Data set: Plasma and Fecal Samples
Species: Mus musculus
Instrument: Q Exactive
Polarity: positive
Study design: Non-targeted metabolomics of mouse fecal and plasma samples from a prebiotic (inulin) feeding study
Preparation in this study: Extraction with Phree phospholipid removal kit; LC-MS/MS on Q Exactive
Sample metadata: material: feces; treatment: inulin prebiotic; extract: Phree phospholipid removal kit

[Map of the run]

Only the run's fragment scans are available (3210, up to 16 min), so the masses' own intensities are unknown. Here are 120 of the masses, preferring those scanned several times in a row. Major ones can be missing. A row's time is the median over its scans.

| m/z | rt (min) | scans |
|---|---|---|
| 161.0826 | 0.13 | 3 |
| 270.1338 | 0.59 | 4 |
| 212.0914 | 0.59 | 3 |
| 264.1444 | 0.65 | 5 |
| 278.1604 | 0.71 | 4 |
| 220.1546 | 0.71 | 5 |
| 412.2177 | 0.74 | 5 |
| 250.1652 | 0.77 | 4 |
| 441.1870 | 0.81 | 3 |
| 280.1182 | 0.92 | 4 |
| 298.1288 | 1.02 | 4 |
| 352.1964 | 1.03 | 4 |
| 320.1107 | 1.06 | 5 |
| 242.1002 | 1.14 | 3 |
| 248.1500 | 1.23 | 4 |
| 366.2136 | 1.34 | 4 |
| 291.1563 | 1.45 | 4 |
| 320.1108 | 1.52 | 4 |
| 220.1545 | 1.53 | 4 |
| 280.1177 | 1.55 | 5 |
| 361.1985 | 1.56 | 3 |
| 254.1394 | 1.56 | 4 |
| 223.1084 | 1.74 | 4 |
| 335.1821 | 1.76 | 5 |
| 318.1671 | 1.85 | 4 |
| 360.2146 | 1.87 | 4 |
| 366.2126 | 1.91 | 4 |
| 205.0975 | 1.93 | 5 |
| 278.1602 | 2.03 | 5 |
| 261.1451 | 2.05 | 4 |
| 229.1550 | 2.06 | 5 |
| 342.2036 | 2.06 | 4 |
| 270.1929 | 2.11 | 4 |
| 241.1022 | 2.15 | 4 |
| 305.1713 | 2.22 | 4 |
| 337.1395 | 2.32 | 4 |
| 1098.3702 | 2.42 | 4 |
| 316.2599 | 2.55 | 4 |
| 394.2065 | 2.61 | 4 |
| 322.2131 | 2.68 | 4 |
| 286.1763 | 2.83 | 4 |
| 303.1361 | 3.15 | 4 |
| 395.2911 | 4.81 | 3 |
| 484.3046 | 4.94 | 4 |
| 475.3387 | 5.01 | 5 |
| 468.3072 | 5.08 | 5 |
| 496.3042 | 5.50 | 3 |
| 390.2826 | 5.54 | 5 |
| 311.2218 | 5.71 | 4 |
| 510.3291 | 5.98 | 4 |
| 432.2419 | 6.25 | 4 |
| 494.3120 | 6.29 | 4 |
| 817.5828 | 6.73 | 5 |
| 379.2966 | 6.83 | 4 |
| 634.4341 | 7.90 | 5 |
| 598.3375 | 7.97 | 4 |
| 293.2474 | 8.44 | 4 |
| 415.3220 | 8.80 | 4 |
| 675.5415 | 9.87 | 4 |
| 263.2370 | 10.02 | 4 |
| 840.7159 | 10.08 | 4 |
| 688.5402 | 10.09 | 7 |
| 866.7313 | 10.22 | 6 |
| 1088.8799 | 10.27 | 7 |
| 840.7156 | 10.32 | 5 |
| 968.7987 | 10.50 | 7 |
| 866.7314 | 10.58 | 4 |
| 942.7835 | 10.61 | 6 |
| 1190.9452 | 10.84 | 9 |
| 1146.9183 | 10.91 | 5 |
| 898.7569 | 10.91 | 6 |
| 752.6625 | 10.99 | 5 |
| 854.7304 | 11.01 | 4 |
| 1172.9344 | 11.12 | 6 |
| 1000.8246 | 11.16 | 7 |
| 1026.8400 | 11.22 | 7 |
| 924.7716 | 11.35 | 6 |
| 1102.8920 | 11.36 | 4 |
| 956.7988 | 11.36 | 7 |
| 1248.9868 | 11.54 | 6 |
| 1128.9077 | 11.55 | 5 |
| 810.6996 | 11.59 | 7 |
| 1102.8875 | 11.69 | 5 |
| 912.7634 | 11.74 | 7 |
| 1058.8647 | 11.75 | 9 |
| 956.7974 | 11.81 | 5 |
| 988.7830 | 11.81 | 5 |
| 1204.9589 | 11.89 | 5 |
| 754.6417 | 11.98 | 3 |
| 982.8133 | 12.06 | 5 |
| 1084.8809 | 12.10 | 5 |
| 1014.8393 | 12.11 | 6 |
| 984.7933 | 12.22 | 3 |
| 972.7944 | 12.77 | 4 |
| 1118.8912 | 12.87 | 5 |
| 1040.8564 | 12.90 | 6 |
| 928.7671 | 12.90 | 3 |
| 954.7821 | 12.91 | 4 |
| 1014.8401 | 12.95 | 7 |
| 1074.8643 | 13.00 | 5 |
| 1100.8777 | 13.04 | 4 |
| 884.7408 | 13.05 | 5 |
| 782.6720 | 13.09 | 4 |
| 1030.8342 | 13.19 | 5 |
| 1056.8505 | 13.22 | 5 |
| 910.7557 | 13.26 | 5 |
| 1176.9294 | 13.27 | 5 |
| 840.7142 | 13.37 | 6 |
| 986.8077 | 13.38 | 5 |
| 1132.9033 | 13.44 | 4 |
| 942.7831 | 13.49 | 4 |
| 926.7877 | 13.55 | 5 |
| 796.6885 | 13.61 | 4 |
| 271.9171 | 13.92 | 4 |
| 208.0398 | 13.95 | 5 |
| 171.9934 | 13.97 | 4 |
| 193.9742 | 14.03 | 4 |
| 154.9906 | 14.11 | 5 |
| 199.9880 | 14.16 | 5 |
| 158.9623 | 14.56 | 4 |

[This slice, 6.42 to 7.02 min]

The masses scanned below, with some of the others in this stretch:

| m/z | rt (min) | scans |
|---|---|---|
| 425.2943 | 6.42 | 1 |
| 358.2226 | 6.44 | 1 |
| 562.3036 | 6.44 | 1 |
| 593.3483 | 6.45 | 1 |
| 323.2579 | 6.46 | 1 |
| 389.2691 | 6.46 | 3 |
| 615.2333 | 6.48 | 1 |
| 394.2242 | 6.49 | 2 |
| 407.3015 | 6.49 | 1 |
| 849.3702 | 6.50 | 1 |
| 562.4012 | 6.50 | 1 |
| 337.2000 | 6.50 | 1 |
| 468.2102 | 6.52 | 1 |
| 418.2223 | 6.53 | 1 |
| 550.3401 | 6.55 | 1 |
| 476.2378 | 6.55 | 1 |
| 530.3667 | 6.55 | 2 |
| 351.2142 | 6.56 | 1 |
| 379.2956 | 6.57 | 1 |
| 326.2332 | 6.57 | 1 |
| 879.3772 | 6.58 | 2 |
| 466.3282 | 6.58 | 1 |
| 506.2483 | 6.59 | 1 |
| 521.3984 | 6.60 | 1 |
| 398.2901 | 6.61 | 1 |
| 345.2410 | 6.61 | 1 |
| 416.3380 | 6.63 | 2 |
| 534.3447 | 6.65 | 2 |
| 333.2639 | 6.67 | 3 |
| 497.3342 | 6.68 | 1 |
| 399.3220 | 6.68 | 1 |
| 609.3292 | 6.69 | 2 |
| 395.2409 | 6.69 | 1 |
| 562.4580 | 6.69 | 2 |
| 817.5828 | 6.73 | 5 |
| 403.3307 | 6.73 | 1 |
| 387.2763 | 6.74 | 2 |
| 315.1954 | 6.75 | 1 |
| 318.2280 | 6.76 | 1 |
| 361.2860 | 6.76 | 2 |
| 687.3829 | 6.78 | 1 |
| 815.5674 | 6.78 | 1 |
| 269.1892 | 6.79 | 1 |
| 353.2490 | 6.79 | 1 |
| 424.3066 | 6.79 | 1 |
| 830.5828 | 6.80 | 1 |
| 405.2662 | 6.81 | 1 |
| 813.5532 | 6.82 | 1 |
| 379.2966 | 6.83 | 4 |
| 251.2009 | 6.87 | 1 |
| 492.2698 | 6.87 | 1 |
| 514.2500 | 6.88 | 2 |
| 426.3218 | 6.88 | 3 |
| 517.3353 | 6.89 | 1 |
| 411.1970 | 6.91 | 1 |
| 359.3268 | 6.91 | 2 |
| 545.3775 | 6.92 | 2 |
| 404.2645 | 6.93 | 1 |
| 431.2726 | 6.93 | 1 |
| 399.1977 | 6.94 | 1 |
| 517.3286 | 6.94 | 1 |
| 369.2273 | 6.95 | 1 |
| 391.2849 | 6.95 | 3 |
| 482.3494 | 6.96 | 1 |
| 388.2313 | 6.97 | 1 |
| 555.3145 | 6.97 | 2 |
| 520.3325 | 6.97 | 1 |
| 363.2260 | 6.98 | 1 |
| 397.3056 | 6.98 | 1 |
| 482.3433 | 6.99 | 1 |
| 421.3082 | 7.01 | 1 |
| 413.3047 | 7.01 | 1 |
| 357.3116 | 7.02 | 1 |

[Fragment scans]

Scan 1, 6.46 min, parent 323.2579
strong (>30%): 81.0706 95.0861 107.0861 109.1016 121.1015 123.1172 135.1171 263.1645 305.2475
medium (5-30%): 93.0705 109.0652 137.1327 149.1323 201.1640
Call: Likely formula C20H34O3 ([M+H]+, ion C20H35O3+). Estimated probability 0.82.
Peak assignments: m/z 81.0706 C6H9+; m/z 93.0705 C7H9+; m/z 95.0861 C7H11+; m/z 107.0861 C8H11+; m/z 109.0652 C7H9O+; m/z 109.1016 C8H13+; m/z 121.1015 C9H13+; m/z 123.1172 C9H15+; m/z 135.1171 C10H15+; m/z 137.1327 C10H17+; m/z 149.1323 C11H17+; m/z 305.2475 C20H33O2+

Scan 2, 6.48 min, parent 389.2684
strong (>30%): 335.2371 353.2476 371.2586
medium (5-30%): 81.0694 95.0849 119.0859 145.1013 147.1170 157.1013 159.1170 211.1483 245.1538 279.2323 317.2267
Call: [M+H]+ of C24H36O4; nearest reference C12(C)CCC3C(C(=O)CC4CC(=O)CCC43C)C1CCC2C(C)CCC(=O)O, or a close isomer.
Peak assignments: m/z 81.0694 C6H9+; m/z 95.0849 C7H11+; m/z 119.0859 C9H11+; m/z 145.1013 C11H13+; m/z 147.1170 C11H15+; m/z 157.1013 C12H13+; m/z 159.1170 C12H15+; m/z 211.1483 C16H19+; m/z 317.2267 C24H29+; m/z 335.2371 C24H31O+; m/z 353.2476 C24H33O2+; m/z 371.2586 C24H35O3+

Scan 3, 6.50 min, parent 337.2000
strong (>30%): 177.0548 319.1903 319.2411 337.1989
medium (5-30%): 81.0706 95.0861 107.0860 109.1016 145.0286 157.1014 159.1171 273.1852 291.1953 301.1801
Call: Best ion formula, uncertain: C19H29O5+. A better scan would help confirm this. Estimated probability 0.85.
Peak assignments: m/z 81.0706 C6H9+; m/z 95.0861 C7H11+; m/z 107.0860 C8H11+; m/z 109.1016 C8H13+; m/z 145.0286 C9H5O2+; m/z 157.1014 C12H13+; m/z 159.1171 C12H15+; m/z 177.0548 C10H9O3+; m/z 273.1852 C18H25O2+; m/z 291.1953 C18H27O3+; m/z 301.1801 C19H25O3+; m/z 319.1903 C19H27O4+; m/z 337.1989 C19H29O5+ (precursor)

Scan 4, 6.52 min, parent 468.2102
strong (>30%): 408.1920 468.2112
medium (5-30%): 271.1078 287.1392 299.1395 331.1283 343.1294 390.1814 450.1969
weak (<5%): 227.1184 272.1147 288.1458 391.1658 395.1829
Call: Likely formula C25H29N3O6 ([M+H]+, ion C25H30N3O6+). Estimated probability 0.97. Class: Tetrapyrroles and derivatives.
Peak assignments: m/z 227.1184 C14H15N2O+; m/z 271.1078 C15H15N2O3+; m/z 272.1147 C12H18NO6+; m/z 287.1392 C16H19N2O3+; m/z 288.1458 C13H22NO6+; m/z 299.1395 C17H19N2O3+; m/z 331.1283 C17H19N2O5+; m/z 343.1294 C18H19N2O5+; m/z 390.1814 C23H24N3O3+; m/z 391.1658 C23H23N2O4+; m/z 408.1920 C23H26N3O4+; m/z 468.2112 C25H30N3O6+ (precursor)
Possible structures for C25H29N3O6 [M+H]+ (probability): CCC1=C(C)C(=Cc2[nH]c(C=C3NC(=O)C(C)=C3CCC(=O)O)c(CCC(=O)O)c2C)NC1=O (in silico) (0.10); CCC1=C(C)C(=O)NC1=Cc1[nH]c(C=C2NC(=O)C(C)=C2CCC(=O)O)c(CCC(=O)O)c1C (in silico) (0.03); other (0.87)

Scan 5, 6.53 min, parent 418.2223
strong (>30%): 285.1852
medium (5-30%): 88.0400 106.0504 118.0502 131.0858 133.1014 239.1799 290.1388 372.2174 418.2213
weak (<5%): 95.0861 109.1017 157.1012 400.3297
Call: Ion formula C23H32NO6+; adduct and structure open. Estimated probability 0.98. Class: Prenol lipids.
Peak assignments: m/z 88.0400 C3H6NO2+; m/z 106.0504 C3H8NO3+; m/z 118.0502 C4H8NO3+; m/z 131.0858 C10H11+; m/z 133.1014 C10H13+; m/z 157.1012 C12H13+; m/z 239.1799 C18H23+; m/z 285.1852 C19H25O2+; m/z 290.1388 C16H20NO4+; m/z 372.2174 C22H30NO4+; m/z 418.2213 C23H32NO6+ (precursor)

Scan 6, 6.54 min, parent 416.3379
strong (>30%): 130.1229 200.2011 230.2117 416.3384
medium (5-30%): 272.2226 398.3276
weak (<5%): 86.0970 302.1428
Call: Formula C23H45NO5 ([M+H]+), rings plus double bonds: 2. No structure assigned.
Peak assignments: m/z 130.1229 C7H16NO+; m/z 200.2011 C12H26NO+; m/z 230.2117 C13H28NO2+; m/z 272.2226 C15H30NO3+; m/z 398.3276 C23H44NO4+; m/z 416.3384 C23H46NO5+ (precursor)

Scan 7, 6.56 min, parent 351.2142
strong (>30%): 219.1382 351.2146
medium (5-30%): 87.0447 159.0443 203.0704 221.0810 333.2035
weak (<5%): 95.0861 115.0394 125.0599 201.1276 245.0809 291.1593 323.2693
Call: Best ion formula, uncertain: C18H32NaO5+. This ion alone may not settle the call.

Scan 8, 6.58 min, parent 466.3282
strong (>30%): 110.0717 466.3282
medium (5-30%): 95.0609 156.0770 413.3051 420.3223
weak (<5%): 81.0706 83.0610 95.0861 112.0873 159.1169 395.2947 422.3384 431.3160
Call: Best ion formula, uncertain: C25H44N3O5+. Estimated probability 0.53.
Peak assignments: m/z 81.0706 C6H9+; m/z 83.0610 C4H7N2+; m/z 95.0609 C5H7N2+; m/z 95.0861 C7H11+; m/z 110.0717 C5H8N3+; m/z 112.0873 C5H10N3+; m/z 156.0770 C6H10N3O2+; m/z 159.1169 C12H15+; m/z 413.3051 C25H39N3O2+•; m/z 420.3223 C24H42N3O3+; m/z 422.3384 C24H44N3O3+; m/z 431.3160 C25H41N3O3+•; m/z 466.3282 C25H44N3O5+ (precursor)
Possible structures for C25H43N3O5 [M+H]+ (probability): O=C(O)CCCCCCCCCCCCCCCCCC(=O)NC(Cc1cnc[nH]1)C(=O)O (in silico) (0.10); other (0.90)

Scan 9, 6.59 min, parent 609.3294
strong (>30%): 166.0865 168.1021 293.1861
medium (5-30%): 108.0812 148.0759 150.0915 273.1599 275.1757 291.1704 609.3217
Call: Ion formula C33H45N4O7+; adduct and structure open. Estimated probability 0.96. Class: Tetrapyrroles and derivatives.
Peak assignments: m/z 108.0812 C7H10N+; m/z 148.0759 C9H10NO+; m/z 150.0915 C9H12NO+; m/z 166.0865 C9H12NO2+; m/z 168.1021 C9H14NO2+; m/z 273.1599 C16H21N2O2+; m/z 275.1757 C16H23N2O2+; m/z 291.1704 C16H23N2O3+; m/z 293.1861 C16H25N2O3+

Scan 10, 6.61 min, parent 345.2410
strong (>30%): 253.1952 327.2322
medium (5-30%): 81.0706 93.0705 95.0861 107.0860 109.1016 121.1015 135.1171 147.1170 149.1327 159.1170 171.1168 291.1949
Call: Ion formula C22H33O3+; adduct and structure open. Estimated probability 1.00.
Peak assignments: m/z 81.0706 C6H9+; m/z 93.0705 C7H9+; m/z 95.0861 C7H11+; m/z 107.0860 C8H11+; m/z 109.1016 C8H13+; m/z 121.1015 C9H13+; m/z 135.1171 C10H15+; m/z 147.1170 C11H15+; m/z 149.1327 C11H17+; m/z 159.1170 C12H15+; m/z 171.1168 C13H15+; m/z 253.1952 C19H25+; m/z 291.1949 C18H27O3+; m/z 327.2322 C22H31O2+

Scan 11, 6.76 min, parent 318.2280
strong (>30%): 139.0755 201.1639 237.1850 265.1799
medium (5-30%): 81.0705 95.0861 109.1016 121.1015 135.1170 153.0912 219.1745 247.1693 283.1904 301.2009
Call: Ion formula C16H32NO5+; adduct and structure open. Estimated probability 1.00.
Peak assignments: m/z 81.0705 C6H9+; m/z 95.0861 C7H11+; m/z 109.1016 C8H13+; m/z 121.1015 C9H13+; m/z 135.1170 C10H15+; m/z 139.0755 C8H11O2+; m/z 153.0912 C9H13O2+; m/z 201.1639 C15H21+; m/z 219.1745 C15H23O+; m/z 237.1850 C15H25O2+; m/z 247.1693 C16H23O2+; m/z 265.1799 C16H25O3+; m/z 283.1904 C16H27O4+; m/z 301.2009 C16H29O5+

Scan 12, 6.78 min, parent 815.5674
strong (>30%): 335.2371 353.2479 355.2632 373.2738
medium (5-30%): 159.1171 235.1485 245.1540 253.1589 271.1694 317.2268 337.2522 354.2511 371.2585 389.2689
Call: Fragments with one fitting formula: 159.1171 C12H15+.

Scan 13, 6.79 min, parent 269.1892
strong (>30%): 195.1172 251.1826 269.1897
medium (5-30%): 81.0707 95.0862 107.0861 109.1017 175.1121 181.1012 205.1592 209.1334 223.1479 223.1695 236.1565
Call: Ion formula C19H25O+; adduct and structure open. Possibly formed in the source. Estimated probability 0.97.
Peak assignments: m/z 81.0707 C6H9+; m/z 95.0862 C7H11+; m/z 107.0861 C8H11+; m/z 109.1017 C8H13+; m/z 175.1121 C12H15O+; m/z 181.1012 C14H13+; m/z 195.1172 C15H15+; m/z 205.1592 C14H21O+; m/z 209.1334 C16H17+; m/z 223.1479 C17H19+; m/z 236.1565 C18H20+•; m/z 269.1897 C19H25O+ (precursor)

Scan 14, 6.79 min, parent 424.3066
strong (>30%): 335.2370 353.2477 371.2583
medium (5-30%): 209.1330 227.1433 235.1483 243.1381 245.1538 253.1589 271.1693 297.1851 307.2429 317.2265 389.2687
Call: [M+NH4]+ of C24H38O5; best candidate, uncertain: 7-Ketodeoxycholic acid, CC(CCC(=O)O)C1CCC2C3C(=O)CC4CC(O)CCC4(C)C3CC(O)C12C. Estimated probability 0.66. Class: Steroids and steroid derivatives.
Peak assignments: m/z 209.1330 C16H17+; m/z 227.1433 C16H19O+; m/z 307.2429 C23H31+; m/z 335.2370 C24H31O+; m/z 353.2477 C24H33O2+; m/z 371.2583 C24H35O3+; m/z 389.2687 C24H37O4+
Possible structures for C24H38O5 [M+NH4]+ (probability): 7-Ketodeoxycholic acid, CC(CCC(=O)O)C1CCC2C3C(=O)CC4CC(O)CCC4(C)C3CC(O)C12C (0.66); other (0.34)

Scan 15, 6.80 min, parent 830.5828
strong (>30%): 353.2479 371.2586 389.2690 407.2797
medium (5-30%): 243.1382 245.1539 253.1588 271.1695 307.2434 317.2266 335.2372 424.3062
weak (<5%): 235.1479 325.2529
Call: Comes out with scan 14, and together they fit one molecule, C24H38O5, as [M+NH4]+ there and [2M+NH4]+ here. From this scan alone: Tentatively 3-Dehydrocholic acid, CC(CCC(=O)O)C1CCC2C3C(O)CC4CC(=O)CCC4(C)C3CC(O)C12C or a related isomer (C24H38O5, [2M+NH4]+). This ion alone may not settle the call. Estimated probability 0.55.
Peak assignments: m/z 243.1382 C16H19O2+; m/z 245.1539 C16H21O2+; m/z 253.1588 C18H21O+; m/z 271.1695 C18H23O2+; m/z 307.2434 C23H31+; m/z 317.2266 C24H29+; m/z 335.2372 C24H31O+; m/z 353.2479 C24H33O2+; m/z 371.2586 C24H35O3+; m/z 389.2690 C24H37O4+; m/z 407.2797 C24H39O5+; m/z 424.3062 C24H42NO5+

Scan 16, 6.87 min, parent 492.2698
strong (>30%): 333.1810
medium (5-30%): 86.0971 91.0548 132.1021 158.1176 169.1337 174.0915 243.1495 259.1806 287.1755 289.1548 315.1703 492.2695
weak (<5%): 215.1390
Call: Best ion formula, uncertain: C25H38N3O7+. Estimated probability 0.52.
Peak assignments: m/z 86.0971 C5H12N+; m/z 91.0548 C7H7+; m/z 132.1021 C6H14NO2+; m/z 158.1176 C8H16NO2+; m/z 169.1337 C9H17N2O+; m/z 174.0915 C11H12NO+; m/z 215.1390 C10H19N2O3+; m/z 243.1495 C15H19N2O+; m/z 259.1806 C16H23N2O+; m/z 287.1755 C17H23N2O2+; m/z 289.1548 C16H21N2O3+; m/z 315.1703 C18H23N2O3+; m/z 333.1810 C18H25N2O4+; m/z 492.2695 C25H38N3O7+ (precursor)

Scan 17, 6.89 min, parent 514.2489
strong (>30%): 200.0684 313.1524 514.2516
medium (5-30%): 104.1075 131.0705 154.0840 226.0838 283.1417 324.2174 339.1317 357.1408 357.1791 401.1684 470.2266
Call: Fragments with one fitting formula: 131.0705 C6H11O3+, 104.1075 C5H14NO+.

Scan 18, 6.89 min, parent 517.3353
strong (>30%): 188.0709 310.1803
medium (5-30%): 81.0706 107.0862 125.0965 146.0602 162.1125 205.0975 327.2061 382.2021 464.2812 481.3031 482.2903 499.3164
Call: Fragments with one fitting formula: 125.0965 C8H13O+, 107.0862 C8H11+, 81.0706 C6H9+.

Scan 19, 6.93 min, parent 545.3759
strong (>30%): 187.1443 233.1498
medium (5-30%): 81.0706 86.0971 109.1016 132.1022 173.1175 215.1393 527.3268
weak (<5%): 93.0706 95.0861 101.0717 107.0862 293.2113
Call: Fragments with one fitting formula: 132.1022 C6H14NO2+, 109.1016 C8H13+, 86.0971 C5H12N+, 81.0706 C6H9+.

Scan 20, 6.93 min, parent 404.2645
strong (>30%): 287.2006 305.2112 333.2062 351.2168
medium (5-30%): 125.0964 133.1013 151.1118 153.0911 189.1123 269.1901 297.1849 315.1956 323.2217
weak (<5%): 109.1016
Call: Likely formula C20H34O7 ([M+NH4]+, ion C20H38NO7+). Estimated probability 0.98.
Peak assignments: m/z 109.1016 C8H13+; m/z 125.0964 C8H13O+; m/z 133.1013 C10H13+; m/z 151.1118 C10H15O+; m/z 153.0911 C9H13O2+; m/z 189.1123 C9H17O4+; m/z 269.1901 C19H25O+; m/z 287.2006 C19H27O2+; m/z 305.2112 C19H29O3+; m/z 315.1956 C20H27O3+; m/z 323.2217 C19H31O4+; m/z 333.2062 C20H29O4+; m/z 351.2168 C20H31O5+

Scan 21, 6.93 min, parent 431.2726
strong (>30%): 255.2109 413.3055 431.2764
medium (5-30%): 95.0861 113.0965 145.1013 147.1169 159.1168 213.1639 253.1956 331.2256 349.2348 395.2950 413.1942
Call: Precursor loses HCl to 395.2950. Fragments with one fitting formula: 159.1168 C12H15+, 147.1169 C11H15+, 145.1013 C11H13+, 113.0965 C7H13O+, 95.0861 C7H11+.

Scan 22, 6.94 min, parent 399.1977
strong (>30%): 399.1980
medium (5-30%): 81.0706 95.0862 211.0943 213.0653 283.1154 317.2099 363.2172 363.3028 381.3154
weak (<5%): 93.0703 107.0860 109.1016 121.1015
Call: Fragments with one fitting formula: 121.1015 C9H13+, 109.1016 C8H13+, 107.0860 C8H11+, 95.0862 C7H11+, 93.0703 C7H9+, 81.0706 C6H9+.

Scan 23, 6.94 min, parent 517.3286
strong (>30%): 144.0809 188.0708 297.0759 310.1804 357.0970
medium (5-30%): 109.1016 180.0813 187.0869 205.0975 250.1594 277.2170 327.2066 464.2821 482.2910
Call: Likely formula C29H44N2O6 ([M+H]+, ion C29H45N2O6+). A better scan would help confirm this. Estimated probability 0.84.
Peak assignments: m/z 109.1016 C8H13+; m/z 144.0809 C10H10N+; m/z 180.0813 C13H10N+; m/z 187.0869 C11H11N2O+; m/z 188.0708 C11H10NO2+; m/z 205.0975 C11H13N2O2+; m/z 250.1594 C18H20N+; m/z 277.2170 C18H29O2+; m/z 310.1804 C20H24NO2+; m/z 327.2066 C20H27N2O2+; m/z 464.2821 C29H38NO4+; m/z 482.2910 C29H40NO5+

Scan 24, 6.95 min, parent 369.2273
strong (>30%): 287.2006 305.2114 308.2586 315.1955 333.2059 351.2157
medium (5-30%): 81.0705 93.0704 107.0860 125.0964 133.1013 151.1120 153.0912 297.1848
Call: Appears at about the same time as scan 20, and the two masses fit one molecule, C20H34O7, as [M+NH4]+ there and [M+H-H2O]+ here. So this ion is probably C20H33O6+.
Peak assignments: m/z 81.0705 C6H9+; m/z 93.0704 C7H9+; m/z 107.0860 C8H11+; m/z 125.0964 C8H13O+; m/z 133.1013 C10H13+; m/z 151.1120 C10H15O+; m/z 153.0912 C9H13O2+; m/z 287.2006 C19H27O2+; m/z 297.1848 C20H25O2+; m/z 305.2114 C19H29O3+; m/z 315.1955 C20H27O3+; m/z 333.2059 C20H29O4+; m/z 351.2157 C20H31O5+

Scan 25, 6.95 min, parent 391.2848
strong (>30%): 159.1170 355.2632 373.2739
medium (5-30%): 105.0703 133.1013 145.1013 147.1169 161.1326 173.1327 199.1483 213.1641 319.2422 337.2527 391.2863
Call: Ion formula C24H39O4+; adduct and structure open. Estimated probability 1.00. Class: Steroids and steroid derivatives.
Peak assignments: m/z 105.0703 C8H9+; m/z 133.1013 C10H13+; m/z 145.1013 C11H13+; m/z 147.1169 C11H15+; m/z 159.1170 C12H15+; m/z 161.1326 C12H17+; m/z 173.1327 C13H17+; m/z 199.1483 C15H19+; m/z 213.1641 C16H21+; m/z 319.2422 C24H31+; m/z 337.2527 C24H33O+; m/z 355.2632 C24H35O2+; m/z 373.2739 C24H37O3+; m/z 391.2863 C24H39O4+ (precursor)

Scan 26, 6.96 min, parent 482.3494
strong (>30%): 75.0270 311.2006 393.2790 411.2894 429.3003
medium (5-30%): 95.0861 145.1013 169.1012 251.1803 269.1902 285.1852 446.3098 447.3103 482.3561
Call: Likely formula C27H44O6 ([M+NH4]+, ion C27H48NO6+). Estimated probability 0.91. Class: Steroids and steroid derivatives. A better scan would help confirm this.
Peak assignments: m/z 95.0861 C7H11+; m/z 145.1013 C11H13+; m/z 169.1012 C13H13+; m/z 251.1803 C19H23+; m/z 393.2790 C27H37O2+; m/z 411.2894 C27H39O3+; m/z 429.3003 C27H41O4+; m/z 447.3103 C27H43O5+

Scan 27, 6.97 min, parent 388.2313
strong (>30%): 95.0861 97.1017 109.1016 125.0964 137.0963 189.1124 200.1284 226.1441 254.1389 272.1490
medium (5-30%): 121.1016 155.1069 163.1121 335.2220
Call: Fragments with one fitting formula: 163.1121 C11H15O+, 155.1069 C9H15O2+, 137.0963 C9H13O+, 125.0964 C8H13O+, 121.1016 C9H13+, 109.1016 C8H13+, 97.1017 C7H13+, 95.0861 C7H11+.

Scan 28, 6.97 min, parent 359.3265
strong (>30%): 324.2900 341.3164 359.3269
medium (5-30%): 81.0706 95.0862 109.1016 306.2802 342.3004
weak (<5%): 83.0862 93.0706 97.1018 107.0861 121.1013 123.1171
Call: Likely formula C20H42N2O3 ([M+H]+, ion C20H43N2O3+). Estimated probability 0.87.
Peak assignments: m/z 81.0706 C6H9+; m/z 83.0862 C6H11+; m/z 93.0706 C7H9+; m/z 95.0862 C7H11+; m/z 97.1018 C7H13+; m/z 107.0861 C8H11+; m/z 109.1016 C8H13+; m/z 121.1013 C9H13+; m/z 306.2802 C20H36NO+; m/z 324.2900 C20H38NO2+; m/z 341.3164 C20H41N2O2+; m/z 342.3004 C20H40NO3+; m/z 359.3269 C20H43N2O3+ (precursor)
Possible structures for C20H42N2O3 [M+H]+ (probability): NCCCCNC(=O)CCCCCCCCC(O)CCCCCCO (in silico) (0.08); NCCCCNC(=O)CCCCCCCC(O)CCCCCCCO (in silico) (0.07); other (0.85)

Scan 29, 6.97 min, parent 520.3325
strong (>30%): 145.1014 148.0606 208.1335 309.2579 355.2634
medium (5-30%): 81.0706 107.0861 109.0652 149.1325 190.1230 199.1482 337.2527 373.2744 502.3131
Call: Fragments with one fitting formula: 149.1325 C11H17+, 145.1014 C11H13+, 109.0652 C7H9O+, 107.0861 C8H11+, 81.0706 C6H9+. Candidate ion formulas, none certain: C26H52NO5P2+ 0.09.

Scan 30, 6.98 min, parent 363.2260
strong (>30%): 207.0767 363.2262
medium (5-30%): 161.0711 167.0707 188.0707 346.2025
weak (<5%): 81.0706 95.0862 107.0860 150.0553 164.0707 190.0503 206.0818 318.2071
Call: Fragments with one fitting formula: 107.0860 C8H11+, 95.0862 C7H11+, 81.0706 C6H9+.

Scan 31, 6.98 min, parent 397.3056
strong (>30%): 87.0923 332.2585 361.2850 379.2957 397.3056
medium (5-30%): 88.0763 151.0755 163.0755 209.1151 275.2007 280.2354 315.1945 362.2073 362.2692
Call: Best ion formula, uncertain: C22H41N2O4+. Estimated probability 0.89.
Peak assignments: m/z 87.0923 C4H11N2+; m/z 88.0763 C4H10NO+; m/z 151.0755 C9H11O2+; m/z 163.0755 C10H11O2+; m/z 332.2585 C21H34NO2+; m/z 361.2850 C22H37N2O2+; m/z 362.2692 C22H36NO3+; m/z 379.2957 C22H39N2O3+; m/z 397.3056 C22H41N2O4+ (precursor)

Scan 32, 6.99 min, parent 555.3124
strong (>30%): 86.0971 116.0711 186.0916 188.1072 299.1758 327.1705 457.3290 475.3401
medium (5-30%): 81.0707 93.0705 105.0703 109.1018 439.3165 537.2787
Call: Fragments with one fitting formula: 116.0711 C5H10NO2+, 109.1018 C8H13+, 105.0703 C8H9+, 93.0705 C7H9+, 86.0971 C5H12N+, 81.0707 C6H9+.

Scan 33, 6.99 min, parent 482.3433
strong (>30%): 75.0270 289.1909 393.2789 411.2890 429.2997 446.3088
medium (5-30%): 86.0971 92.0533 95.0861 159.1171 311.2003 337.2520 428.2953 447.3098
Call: Fragments with one fitting formula: 159.1171 C12H15+, 95.0861 C7H11+, 86.0971 C5H12N+.

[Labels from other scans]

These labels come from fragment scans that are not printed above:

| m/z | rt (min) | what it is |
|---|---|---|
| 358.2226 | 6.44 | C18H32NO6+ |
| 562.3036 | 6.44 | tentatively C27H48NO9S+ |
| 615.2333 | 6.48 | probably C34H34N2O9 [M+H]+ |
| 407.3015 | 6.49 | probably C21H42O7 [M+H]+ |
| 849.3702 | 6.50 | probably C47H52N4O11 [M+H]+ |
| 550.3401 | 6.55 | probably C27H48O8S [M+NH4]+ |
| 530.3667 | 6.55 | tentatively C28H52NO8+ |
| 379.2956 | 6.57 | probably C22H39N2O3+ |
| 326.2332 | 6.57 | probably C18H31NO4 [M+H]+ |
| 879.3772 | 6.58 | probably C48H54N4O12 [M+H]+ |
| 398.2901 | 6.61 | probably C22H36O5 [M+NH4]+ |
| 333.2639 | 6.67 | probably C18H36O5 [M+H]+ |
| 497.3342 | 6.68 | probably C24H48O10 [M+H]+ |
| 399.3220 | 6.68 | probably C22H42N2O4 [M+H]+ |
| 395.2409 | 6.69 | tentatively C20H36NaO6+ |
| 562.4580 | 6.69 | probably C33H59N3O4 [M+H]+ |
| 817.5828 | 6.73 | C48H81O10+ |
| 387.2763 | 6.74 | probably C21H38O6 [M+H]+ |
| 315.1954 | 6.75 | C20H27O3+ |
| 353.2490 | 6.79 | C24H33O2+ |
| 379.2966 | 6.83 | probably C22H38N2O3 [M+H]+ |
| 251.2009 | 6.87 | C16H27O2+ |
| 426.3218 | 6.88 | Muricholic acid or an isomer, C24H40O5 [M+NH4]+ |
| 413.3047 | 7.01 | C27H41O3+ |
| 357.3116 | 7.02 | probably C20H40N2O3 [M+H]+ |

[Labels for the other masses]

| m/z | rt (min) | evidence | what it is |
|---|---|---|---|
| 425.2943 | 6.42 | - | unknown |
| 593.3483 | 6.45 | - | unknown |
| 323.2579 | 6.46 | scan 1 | probably C20H34O3 [M+H]+ |
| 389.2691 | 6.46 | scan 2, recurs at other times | tentatively CC(CCC(=O)O)C1CCC2C3C(=O)CC4CC(=O)CCC4(C)C3CCC12C or an isomer, C24H36O4 [M+H]+ (perhaps background, or a peak's tail) |
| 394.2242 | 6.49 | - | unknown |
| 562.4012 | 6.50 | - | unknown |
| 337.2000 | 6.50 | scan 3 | tentatively C19H29O5+ |
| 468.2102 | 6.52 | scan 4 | probably C25H29N3O6 [M+H]+ |
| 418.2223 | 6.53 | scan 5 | C23H32NO6+ |
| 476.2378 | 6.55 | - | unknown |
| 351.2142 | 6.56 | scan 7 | tentatively C18H32NaO5+ |
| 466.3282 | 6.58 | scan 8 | tentatively C25H44N3O5+ |
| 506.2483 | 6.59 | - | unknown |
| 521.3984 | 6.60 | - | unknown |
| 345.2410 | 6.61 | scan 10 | C22H33O3+ |
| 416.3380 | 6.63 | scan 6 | probably C23H45NO5 [M+H]+ |
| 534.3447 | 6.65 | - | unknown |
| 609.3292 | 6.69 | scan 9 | C33H45N4O7+ |
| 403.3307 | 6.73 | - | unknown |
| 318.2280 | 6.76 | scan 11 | C16H32NO5+ |
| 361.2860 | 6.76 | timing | probably [M+H-H2O]+ of the molecule that gives 379.2966 (C22H38N2O3) |
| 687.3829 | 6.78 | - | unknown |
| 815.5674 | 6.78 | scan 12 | unknown |
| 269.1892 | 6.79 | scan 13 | probably C19H25O+ |
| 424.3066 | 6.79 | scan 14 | tentatively 7-Ketodeoxycholic acid, C24H38O5 [M+NH4]+ |
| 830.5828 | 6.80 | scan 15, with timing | tentatively 3-Dehydrocholic acid or an isomer, C24H38O5 [2M+NH4]+, though it may just be [2M+NH4]+ of the molecule that gives 424.3066 (tentatively 7-Ketodeoxycholic acid) |
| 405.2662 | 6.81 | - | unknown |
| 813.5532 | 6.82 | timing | probably [2M+H]+ of the molecule that gives 424.3066 (tentatively 7-Ketodeoxycholic acid) |
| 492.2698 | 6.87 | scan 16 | tentatively C25H38N3O7+ |
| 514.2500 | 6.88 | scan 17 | unknown |
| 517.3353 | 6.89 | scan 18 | unknown |
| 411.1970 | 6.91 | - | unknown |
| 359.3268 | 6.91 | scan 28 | probably C20H42N2O3 [M+H]+ |
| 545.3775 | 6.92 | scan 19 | unknown |
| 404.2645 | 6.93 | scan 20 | probably C20H34O7 [M+NH4]+ |
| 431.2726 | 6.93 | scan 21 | unknown |
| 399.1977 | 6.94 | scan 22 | unknown |
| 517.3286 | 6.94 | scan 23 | probably C29H44N2O6 [M+H]+ |
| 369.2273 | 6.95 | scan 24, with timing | probably [M+H-H2O]+ of the molecule that gives 404.2645 (C20H34O7) |
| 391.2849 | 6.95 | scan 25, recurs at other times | C24H39O4+ (perhaps background, or a peak's tail) |
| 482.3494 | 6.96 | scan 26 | probably C27H44O6 [M+NH4]+ |
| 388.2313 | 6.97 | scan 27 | unknown |
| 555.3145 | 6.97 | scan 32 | unknown |
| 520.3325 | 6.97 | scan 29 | unknown |
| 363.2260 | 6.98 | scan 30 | unknown |
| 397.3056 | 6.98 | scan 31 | tentatively C22H41N2O4+ |
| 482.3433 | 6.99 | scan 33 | unknown |
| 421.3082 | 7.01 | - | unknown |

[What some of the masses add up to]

- At 6.79 min, 2 masses probably come from one molecule, tentatively 7-Ketodeoxycholic acid (C24H38O5): 424.3066 [M+NH4]+ and 813.5532 [2M+H]+.
- At 6.83 min, 2 masses probably come from one molecule, C22H38N2O3: 379.2966 [M+H]+ and 361.2860 [M+H-H2O]+.
- At 6.93 min, 2 masses probably come from one molecule, C20H34O7: 404.2645 [M+NH4]+ and 369.2273 [M+H-H2O]+.